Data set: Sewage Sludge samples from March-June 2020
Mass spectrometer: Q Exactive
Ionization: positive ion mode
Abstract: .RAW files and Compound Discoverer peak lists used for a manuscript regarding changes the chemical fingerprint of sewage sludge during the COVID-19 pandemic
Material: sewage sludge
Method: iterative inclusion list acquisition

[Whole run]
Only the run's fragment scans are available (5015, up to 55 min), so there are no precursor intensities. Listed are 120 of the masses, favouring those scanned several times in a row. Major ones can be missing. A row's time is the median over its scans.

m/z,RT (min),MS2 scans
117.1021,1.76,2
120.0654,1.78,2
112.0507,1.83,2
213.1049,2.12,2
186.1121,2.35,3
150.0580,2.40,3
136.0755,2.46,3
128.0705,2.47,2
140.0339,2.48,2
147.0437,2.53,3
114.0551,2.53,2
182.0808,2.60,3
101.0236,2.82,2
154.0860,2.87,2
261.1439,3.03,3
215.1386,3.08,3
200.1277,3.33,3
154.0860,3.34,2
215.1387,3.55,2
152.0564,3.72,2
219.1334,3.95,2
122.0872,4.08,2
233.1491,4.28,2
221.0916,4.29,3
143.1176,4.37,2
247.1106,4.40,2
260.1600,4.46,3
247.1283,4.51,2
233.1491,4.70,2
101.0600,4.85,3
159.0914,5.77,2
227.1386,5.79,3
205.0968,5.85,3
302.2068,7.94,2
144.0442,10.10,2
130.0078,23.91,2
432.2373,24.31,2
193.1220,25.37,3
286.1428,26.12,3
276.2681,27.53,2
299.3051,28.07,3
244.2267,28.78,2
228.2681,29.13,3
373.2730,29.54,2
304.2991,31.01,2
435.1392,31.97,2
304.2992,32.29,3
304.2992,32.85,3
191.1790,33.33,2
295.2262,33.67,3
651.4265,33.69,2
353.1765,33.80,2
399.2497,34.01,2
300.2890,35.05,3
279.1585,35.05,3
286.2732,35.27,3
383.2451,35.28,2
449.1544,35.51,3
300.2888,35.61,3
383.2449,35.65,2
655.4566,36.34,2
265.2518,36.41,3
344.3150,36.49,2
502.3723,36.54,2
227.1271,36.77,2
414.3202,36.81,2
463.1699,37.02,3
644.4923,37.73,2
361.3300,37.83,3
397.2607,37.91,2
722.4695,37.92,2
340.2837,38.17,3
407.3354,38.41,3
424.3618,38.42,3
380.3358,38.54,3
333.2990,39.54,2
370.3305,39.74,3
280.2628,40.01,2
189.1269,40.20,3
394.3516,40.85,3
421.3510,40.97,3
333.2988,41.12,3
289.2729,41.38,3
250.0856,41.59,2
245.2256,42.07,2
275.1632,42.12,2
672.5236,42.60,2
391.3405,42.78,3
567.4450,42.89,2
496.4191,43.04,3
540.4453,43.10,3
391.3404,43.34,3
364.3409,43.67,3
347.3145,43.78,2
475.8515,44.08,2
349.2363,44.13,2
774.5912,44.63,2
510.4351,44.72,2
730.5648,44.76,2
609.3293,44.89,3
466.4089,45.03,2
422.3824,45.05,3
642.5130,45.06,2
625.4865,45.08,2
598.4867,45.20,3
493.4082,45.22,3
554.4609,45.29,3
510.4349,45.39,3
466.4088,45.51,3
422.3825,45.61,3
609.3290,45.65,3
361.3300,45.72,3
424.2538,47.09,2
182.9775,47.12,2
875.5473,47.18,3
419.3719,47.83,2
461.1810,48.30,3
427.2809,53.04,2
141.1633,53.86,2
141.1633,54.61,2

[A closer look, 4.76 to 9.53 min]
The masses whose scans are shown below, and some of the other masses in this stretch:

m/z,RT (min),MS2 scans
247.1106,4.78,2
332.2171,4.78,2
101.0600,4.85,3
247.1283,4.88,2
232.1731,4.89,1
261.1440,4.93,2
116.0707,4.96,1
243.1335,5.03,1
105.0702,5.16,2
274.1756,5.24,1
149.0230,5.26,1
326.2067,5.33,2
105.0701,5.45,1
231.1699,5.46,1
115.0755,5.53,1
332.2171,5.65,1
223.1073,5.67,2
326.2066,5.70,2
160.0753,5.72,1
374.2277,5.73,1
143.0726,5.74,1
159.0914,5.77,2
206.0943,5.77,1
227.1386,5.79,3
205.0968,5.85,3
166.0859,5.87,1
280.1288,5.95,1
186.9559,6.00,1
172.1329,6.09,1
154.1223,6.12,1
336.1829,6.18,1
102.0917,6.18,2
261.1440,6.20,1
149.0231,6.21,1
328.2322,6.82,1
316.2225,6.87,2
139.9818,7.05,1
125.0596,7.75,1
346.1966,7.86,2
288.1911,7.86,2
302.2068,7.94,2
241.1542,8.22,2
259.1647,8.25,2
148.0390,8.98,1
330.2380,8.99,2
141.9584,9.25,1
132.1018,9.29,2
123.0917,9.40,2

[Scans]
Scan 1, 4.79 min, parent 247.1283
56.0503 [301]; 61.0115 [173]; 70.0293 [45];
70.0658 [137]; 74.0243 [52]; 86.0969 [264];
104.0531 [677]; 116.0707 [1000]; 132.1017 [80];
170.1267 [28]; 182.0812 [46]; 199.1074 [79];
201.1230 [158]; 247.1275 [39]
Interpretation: Ion C10H19N2O5+, likely [M+H]+ of C10H18N2O5; structure open. (p = 0.95). Class: Carboxylic acids and derivatives.
Ranked candidates for C10H18N2O5 [M+H]+:
0.16 aspartylleucine, CC(C)CC(NC(=O)C(N)CC(=O)O)C(=O)O
0.16 Asp-Ile, CCC(C)C(NC(=O)C(N)CC(=O)O)C(=O)O
0.68 none of these
Peak formulas, by exact mass:
56.0503 = C3H6N+
70.0293 = C3H4NO+
70.0658 = C4H8N+
74.0243 = C2H4NO2+
86.0969 = C5H12N+
116.0707 = C5H10NO2+
132.1017 = C6H14NO2+
182.0812 = C9H12NO3+
199.1074 = C9H15N2O3+
201.1230 = C9H17N2O3+
247.1275 = precursor

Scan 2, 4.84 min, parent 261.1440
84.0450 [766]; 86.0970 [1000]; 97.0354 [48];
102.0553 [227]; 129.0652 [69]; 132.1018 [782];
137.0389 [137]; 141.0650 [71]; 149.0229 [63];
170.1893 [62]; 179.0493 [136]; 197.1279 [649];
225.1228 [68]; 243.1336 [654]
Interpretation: Ion C11H21N2O5+, likely [M+H]+ of C11H20N2O5; structure open. (p = 0.97). Class: Carboxylic acids and derivatives.
Ranked candidates for C11H20N2O5 [M+H]+:
0.43 glutamylisoleucine, CCC(C)C(NC(=O)C(N)CCC(=O)O)C(=O)O
0.03 Glu-Leu, CC(C)CC(NC(=O)C(N)CCC(=O)O)C(=O)O
0.03 gamma-Glu-Ile, CCC(C)C(NC(=O)CCC(N)C(=O)O)C(=O)O
0.51 none of these
Peak formulas, by exact mass:
84.0450 = C4H6NO+
86.0970 = C5H12N+
102.0553 = C4H8NO2+
129.0652 = C5H9N2O2+
132.1018 = C6H14NO2+
197.1279 = C10H17N2O2+
225.1228 = C11H17N2O3+
243.1336 = C11H19N2O4+

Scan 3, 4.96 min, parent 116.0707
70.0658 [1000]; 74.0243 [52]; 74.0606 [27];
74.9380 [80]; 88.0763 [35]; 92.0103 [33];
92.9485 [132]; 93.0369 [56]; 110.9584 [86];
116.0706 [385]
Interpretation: Proline, O=C(O)C1CCCN1; C5H9NO2, [M+H]+. No standard was run. (p = 0.97). Class: Carboxylic acids and derivatives.
Ranked candidates for C5H9NO2 [M+H]+:
0.97 Proline, O=C(O)C1CCCN1
0.03 none of these
Peak formulas, by exact mass:
70.0658 = C4H8N+ pyrrolinium (proline/pyrrolidine immonium)
74.0243 = C2H4NO2+
116.0706 = precursor

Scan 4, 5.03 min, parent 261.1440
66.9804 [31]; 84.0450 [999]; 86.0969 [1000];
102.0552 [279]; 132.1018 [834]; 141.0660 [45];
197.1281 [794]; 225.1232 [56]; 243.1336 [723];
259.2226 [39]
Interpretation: Ion C11H21N2O5+, likely [M+H]+ of C11H20N2O5; structure open. (p = 0.97). Class: Carboxylic acids and derivatives.
Ranked candidates for C11H20N2O5 [M+H]+:
0.43 glutamylisoleucine, CCC(C)C(NC(=O)C(N)CCC(=O)O)C(=O)O
0.03 Glu-Leu, CC(C)CC(NC(=O)C(N)CCC(=O)O)C(=O)O
0.03 gamma-Glu-Ile, CCC(C)C(NC(=O)CCC(N)C(=O)O)C(=O)O
0.51 none of these
Peak formulas, by exact mass:
84.0450 = C4H6NO+
86.0969 = C5H12N+
102.0552 = C4H8NO2+
132.1018 = C6H14NO2+
141.0660 = C6H9N2O2+
197.1281 = C10H17N2O2+
225.1232 = C11H17N2O3+
243.1336 = C11H19N2O4+

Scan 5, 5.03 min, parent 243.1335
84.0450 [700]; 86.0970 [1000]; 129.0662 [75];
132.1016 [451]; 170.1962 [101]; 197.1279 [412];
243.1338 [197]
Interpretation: Composition C11H19N2O4+; not identified further. (p = 1.00). Class: Carboxylic acids and derivatives.
Peak formulas, by exact mass:
84.0450 = C4H6NO+
86.0970 = C5H12N+
129.0662 = C5H9N2O2+
132.1016 = C6H14NO2+
197.1279 = C10H17N2O2+
243.1338 = precursor

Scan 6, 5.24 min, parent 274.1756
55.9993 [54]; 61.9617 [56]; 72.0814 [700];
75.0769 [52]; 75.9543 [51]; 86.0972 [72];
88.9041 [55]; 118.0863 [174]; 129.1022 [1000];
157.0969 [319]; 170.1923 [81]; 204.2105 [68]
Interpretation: Ion C12H24N3O4+, likely [M+H]+ of C12H23N3O4; structure open. (p = 0.98).
Ranked candidates for C12H23N3O4 [M+H]+:
0.45 Gly-Val-Val, CC(C)C(NC(=O)C(NC(=O)CN)C(C)C)C(=O)O
0.05 Val-Gly-Val, CC(C)C(N)C(=O)NCC(=O)NC(C(=O)O)C(C)C
0.50 none of these
Peak formulas, by exact mass:
72.0814 = C4H10N+
86.0972 = C5H12N+
118.0863 = C5H12NO2+
129.1022 = C6H13N2O+
157.0969 = C7H13N2O2+

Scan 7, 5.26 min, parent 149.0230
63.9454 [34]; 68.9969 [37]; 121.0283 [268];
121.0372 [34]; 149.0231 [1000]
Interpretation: Composition C8H5O3+; not identified further. (p = 0.99).
Peak formulas, by exact mass:
68.9969 = C3HO2+
121.0283 = C7H5O2+
149.0231 = precursor

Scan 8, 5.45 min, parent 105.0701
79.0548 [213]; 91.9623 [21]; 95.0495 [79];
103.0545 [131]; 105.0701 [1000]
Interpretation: Composition C8H9+; not identified further. (p = 1.00).
Peak formulas, by exact mass:
79.0548 = C6H7+
105.0701 = precursor

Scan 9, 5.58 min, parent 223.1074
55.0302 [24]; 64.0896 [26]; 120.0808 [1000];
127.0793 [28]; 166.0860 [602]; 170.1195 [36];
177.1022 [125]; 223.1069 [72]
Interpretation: Glycyl-phenylalanine, NCC(=O)NC(Cc1ccccc1)C(=O)O or a close isomer (C11H14N2O3, [M+H]+). (p = 0.93). Class: Carboxylic acids and derivatives.
Peak formulas, by exact mass:
120.0808 = C8H10N+
166.0860 = C9H12NO2+
177.1022 = C10H13N2O+
223.1069 = precursor

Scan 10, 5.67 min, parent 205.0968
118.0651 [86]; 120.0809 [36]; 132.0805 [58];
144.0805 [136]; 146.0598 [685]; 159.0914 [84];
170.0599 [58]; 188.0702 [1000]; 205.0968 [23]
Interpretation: Neutral formula C11H12N2O2 ([M+H]+); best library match Tryptophan, SMILES c12ccccc1[nH]cc2CC(N)C(=O)O. Ambiguous: O=C(O)CNCc1c[nH]c2ccccc12 fits too. Compound class: Organoheterocyclic compounds > Indoles and derivatives.
Peak formulas, by exact mass:
118.0651 = C8H8N+
132.0805 = C9H10N+
144.0805 = C10H10N+
146.0598 = C9H8NO+
159.0914 = C10H11N2+
170.0599 = C11H8NO+
188.0702 = C11H10NO2+
205.0968 = precursor

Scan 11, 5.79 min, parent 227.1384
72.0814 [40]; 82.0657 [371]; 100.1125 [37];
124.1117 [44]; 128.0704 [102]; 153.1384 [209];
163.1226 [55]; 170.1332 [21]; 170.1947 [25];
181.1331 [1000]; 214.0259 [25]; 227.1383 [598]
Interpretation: Ion C11H19N2O3+, likely [M+H]+ of C11H18N2O3; structure open. (p = 0.95). Class: Carboxylic acids and derivatives.
Ranked candidates for C11H18N2O3 [M+H]+:
0.17 CC(C)C(NC(=O)C1=NCCCC1)C(=O)O (in silico)
0.83 none of these
Peak formulas, by exact mass:
72.0814 = C4H10N+
82.0657 = C5H8N+
124.1117 = C8H14N+
128.0704 = C6H10NO2+
153.1384 = C9H17N2+
163.1226 = C10H15N2+
181.1331 = C10H17N2O+
227.1383 = precursor

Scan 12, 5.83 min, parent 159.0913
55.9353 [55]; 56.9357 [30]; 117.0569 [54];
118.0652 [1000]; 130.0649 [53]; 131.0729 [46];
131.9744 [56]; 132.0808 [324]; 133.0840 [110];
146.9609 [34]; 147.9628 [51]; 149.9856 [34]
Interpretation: Composition C10H11N2+; not identified further. (p = 1.00).
Peak formulas, by exact mass:
118.0652 = C8H8N+
130.0649 = C9H8N+
132.0808 = C9H10N+

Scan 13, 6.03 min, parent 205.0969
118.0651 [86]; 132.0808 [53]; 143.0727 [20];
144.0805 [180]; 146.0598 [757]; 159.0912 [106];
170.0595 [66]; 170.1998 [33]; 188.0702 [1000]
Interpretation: Putatively Tryptophan (C11H12N2O2, [M+H]+): NC(Cc1c[nH]c2ccccc12)C(=O)O Could also be O=C(O)CNCc1c[nH]c2ccccc12. (Organoheterocyclic compounds / Indoles and derivatives).
Peak formulas, by exact mass:
118.0651 = C8H8N+
132.0808 = C9H10N+
144.0805 = C10H10N+
146.0598 = C9H8NO+
159.0912 = C10H11N2+
170.0595 = C11H8NO+
188.0702 = C11H10NO2+

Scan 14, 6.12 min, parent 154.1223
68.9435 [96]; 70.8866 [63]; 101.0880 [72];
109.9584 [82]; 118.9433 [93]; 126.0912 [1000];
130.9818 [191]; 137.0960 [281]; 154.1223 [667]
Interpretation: Ion C9H16NO+, likely [M+H]+ of C9H15NO; structure open. (p = 0.82).
Peak formulas, by exact mass:
126.0912 = C7H12NO+
137.0960 = C9H13O+
154.1223 = precursor

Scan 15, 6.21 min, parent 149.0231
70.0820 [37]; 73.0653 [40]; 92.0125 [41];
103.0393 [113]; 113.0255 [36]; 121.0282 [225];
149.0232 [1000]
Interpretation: Tentative composition C8H5O3+.

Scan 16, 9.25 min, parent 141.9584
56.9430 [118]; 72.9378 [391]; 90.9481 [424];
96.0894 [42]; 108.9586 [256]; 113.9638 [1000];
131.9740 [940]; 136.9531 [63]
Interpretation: Likely inorganic or metal-containing ion. (p = 0.80)

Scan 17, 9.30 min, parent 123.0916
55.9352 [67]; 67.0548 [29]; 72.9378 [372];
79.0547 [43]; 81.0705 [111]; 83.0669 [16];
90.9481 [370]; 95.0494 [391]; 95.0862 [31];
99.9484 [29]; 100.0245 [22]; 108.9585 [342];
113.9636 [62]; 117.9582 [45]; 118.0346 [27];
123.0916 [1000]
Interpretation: Tentative composition C7H11N2+. The call may need more than this one scan. Much of the strong signal is not assigned to this ion.

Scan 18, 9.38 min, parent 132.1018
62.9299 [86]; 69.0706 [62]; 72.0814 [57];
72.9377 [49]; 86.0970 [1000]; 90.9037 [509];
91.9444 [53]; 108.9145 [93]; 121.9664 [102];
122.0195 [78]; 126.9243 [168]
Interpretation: Tentatively Leucine, CC(C)CC(N)C(=O)O or a related isomer (C6H13NO2, [M+H]+). (p = 0.57). Class: Carboxylic acids and derivatives.
Peak formulas, by exact mass:
69.0706 = C5H9+
72.0814 = C4H10N+
86.0970 = C5H12N+

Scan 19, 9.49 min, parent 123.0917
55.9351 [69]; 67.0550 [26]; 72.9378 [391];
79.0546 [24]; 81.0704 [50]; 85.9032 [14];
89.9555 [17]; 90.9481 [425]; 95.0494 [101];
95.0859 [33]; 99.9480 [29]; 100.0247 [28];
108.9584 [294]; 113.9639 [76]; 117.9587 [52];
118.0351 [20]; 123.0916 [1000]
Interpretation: Tentative composition C7H11N2+. The call may need more than this one scan. Much of the strong signal is not assigned to this ion.

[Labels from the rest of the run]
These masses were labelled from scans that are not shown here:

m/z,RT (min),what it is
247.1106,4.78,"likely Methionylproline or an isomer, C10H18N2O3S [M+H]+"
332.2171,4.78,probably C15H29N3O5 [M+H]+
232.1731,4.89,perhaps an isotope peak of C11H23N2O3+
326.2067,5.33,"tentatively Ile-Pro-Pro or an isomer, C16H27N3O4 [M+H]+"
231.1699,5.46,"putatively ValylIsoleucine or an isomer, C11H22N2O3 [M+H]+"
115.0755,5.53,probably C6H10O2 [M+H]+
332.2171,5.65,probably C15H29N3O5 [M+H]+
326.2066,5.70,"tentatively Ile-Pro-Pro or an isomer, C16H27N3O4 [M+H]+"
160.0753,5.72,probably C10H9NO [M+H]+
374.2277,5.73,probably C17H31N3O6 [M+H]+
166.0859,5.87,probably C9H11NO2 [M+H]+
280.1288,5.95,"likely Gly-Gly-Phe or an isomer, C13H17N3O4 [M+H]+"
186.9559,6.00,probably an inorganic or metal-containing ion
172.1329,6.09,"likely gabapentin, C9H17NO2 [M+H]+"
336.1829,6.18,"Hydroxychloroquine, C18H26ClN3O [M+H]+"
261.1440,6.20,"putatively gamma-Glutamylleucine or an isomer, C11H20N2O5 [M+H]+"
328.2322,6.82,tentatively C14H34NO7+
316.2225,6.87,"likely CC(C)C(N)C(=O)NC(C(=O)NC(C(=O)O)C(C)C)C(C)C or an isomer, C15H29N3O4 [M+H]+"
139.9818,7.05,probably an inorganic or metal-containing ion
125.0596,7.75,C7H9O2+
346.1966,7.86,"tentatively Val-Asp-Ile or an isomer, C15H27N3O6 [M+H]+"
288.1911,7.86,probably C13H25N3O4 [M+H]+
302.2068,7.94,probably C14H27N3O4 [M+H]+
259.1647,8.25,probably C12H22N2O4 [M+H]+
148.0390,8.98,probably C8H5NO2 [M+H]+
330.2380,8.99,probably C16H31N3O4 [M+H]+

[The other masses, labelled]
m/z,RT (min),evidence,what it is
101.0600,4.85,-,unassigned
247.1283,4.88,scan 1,probably C10H18N2O5 [M+H]+
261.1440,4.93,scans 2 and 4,probably C11H20N2O5 [M+H]+
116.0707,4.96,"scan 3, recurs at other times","Proline, C5H9NO2 [M+H]+ (perhaps background, or a peak's tail)"
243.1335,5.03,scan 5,C11H19N2O4+
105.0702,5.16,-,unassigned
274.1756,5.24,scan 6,probably C12H23N3O4 [M+H]+
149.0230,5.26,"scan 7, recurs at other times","C8H5O3+ (perhaps background, or a peak's tail)"
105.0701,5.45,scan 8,C8H9+
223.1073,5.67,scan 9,"Glycyl-phenylalanine or an isomer, C11H14N2O3 [M+H]+"
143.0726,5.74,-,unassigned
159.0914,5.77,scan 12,C10H11N2+
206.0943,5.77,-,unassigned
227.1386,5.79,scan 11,probably C11H18N2O3 [M+H]+
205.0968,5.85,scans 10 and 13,"putatively Tryptophan or an isomer, C11H12N2O2 [M+H]+"
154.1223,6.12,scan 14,probably C9H15NO [M+H]+
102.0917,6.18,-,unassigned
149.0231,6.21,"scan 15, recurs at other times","tentatively C8H5O3+ (perhaps background, or a peak's tail)"
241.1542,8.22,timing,probably [M+H-H2O]+ of the molecule that gives 259.1647 (C12H22N2O4)
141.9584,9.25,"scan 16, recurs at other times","probably an inorganic or metal-containing ion (perhaps background, or a peak's tail)"
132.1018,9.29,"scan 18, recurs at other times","tentatively Leucine or an isomer, C6H13NO2 [M+H]+ (perhaps background, or a peak's tail)"
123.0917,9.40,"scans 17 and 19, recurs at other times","tentatively C7H11N2+ (the spectrum may be mixed) (perhaps background, or a peak's tail)"

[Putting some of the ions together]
- At 8.25 min, 2 masses probably come from one molecule, C12H22N2O4: 259.1647 [M+H]+ and 241.1542 [M+H-H2O]+.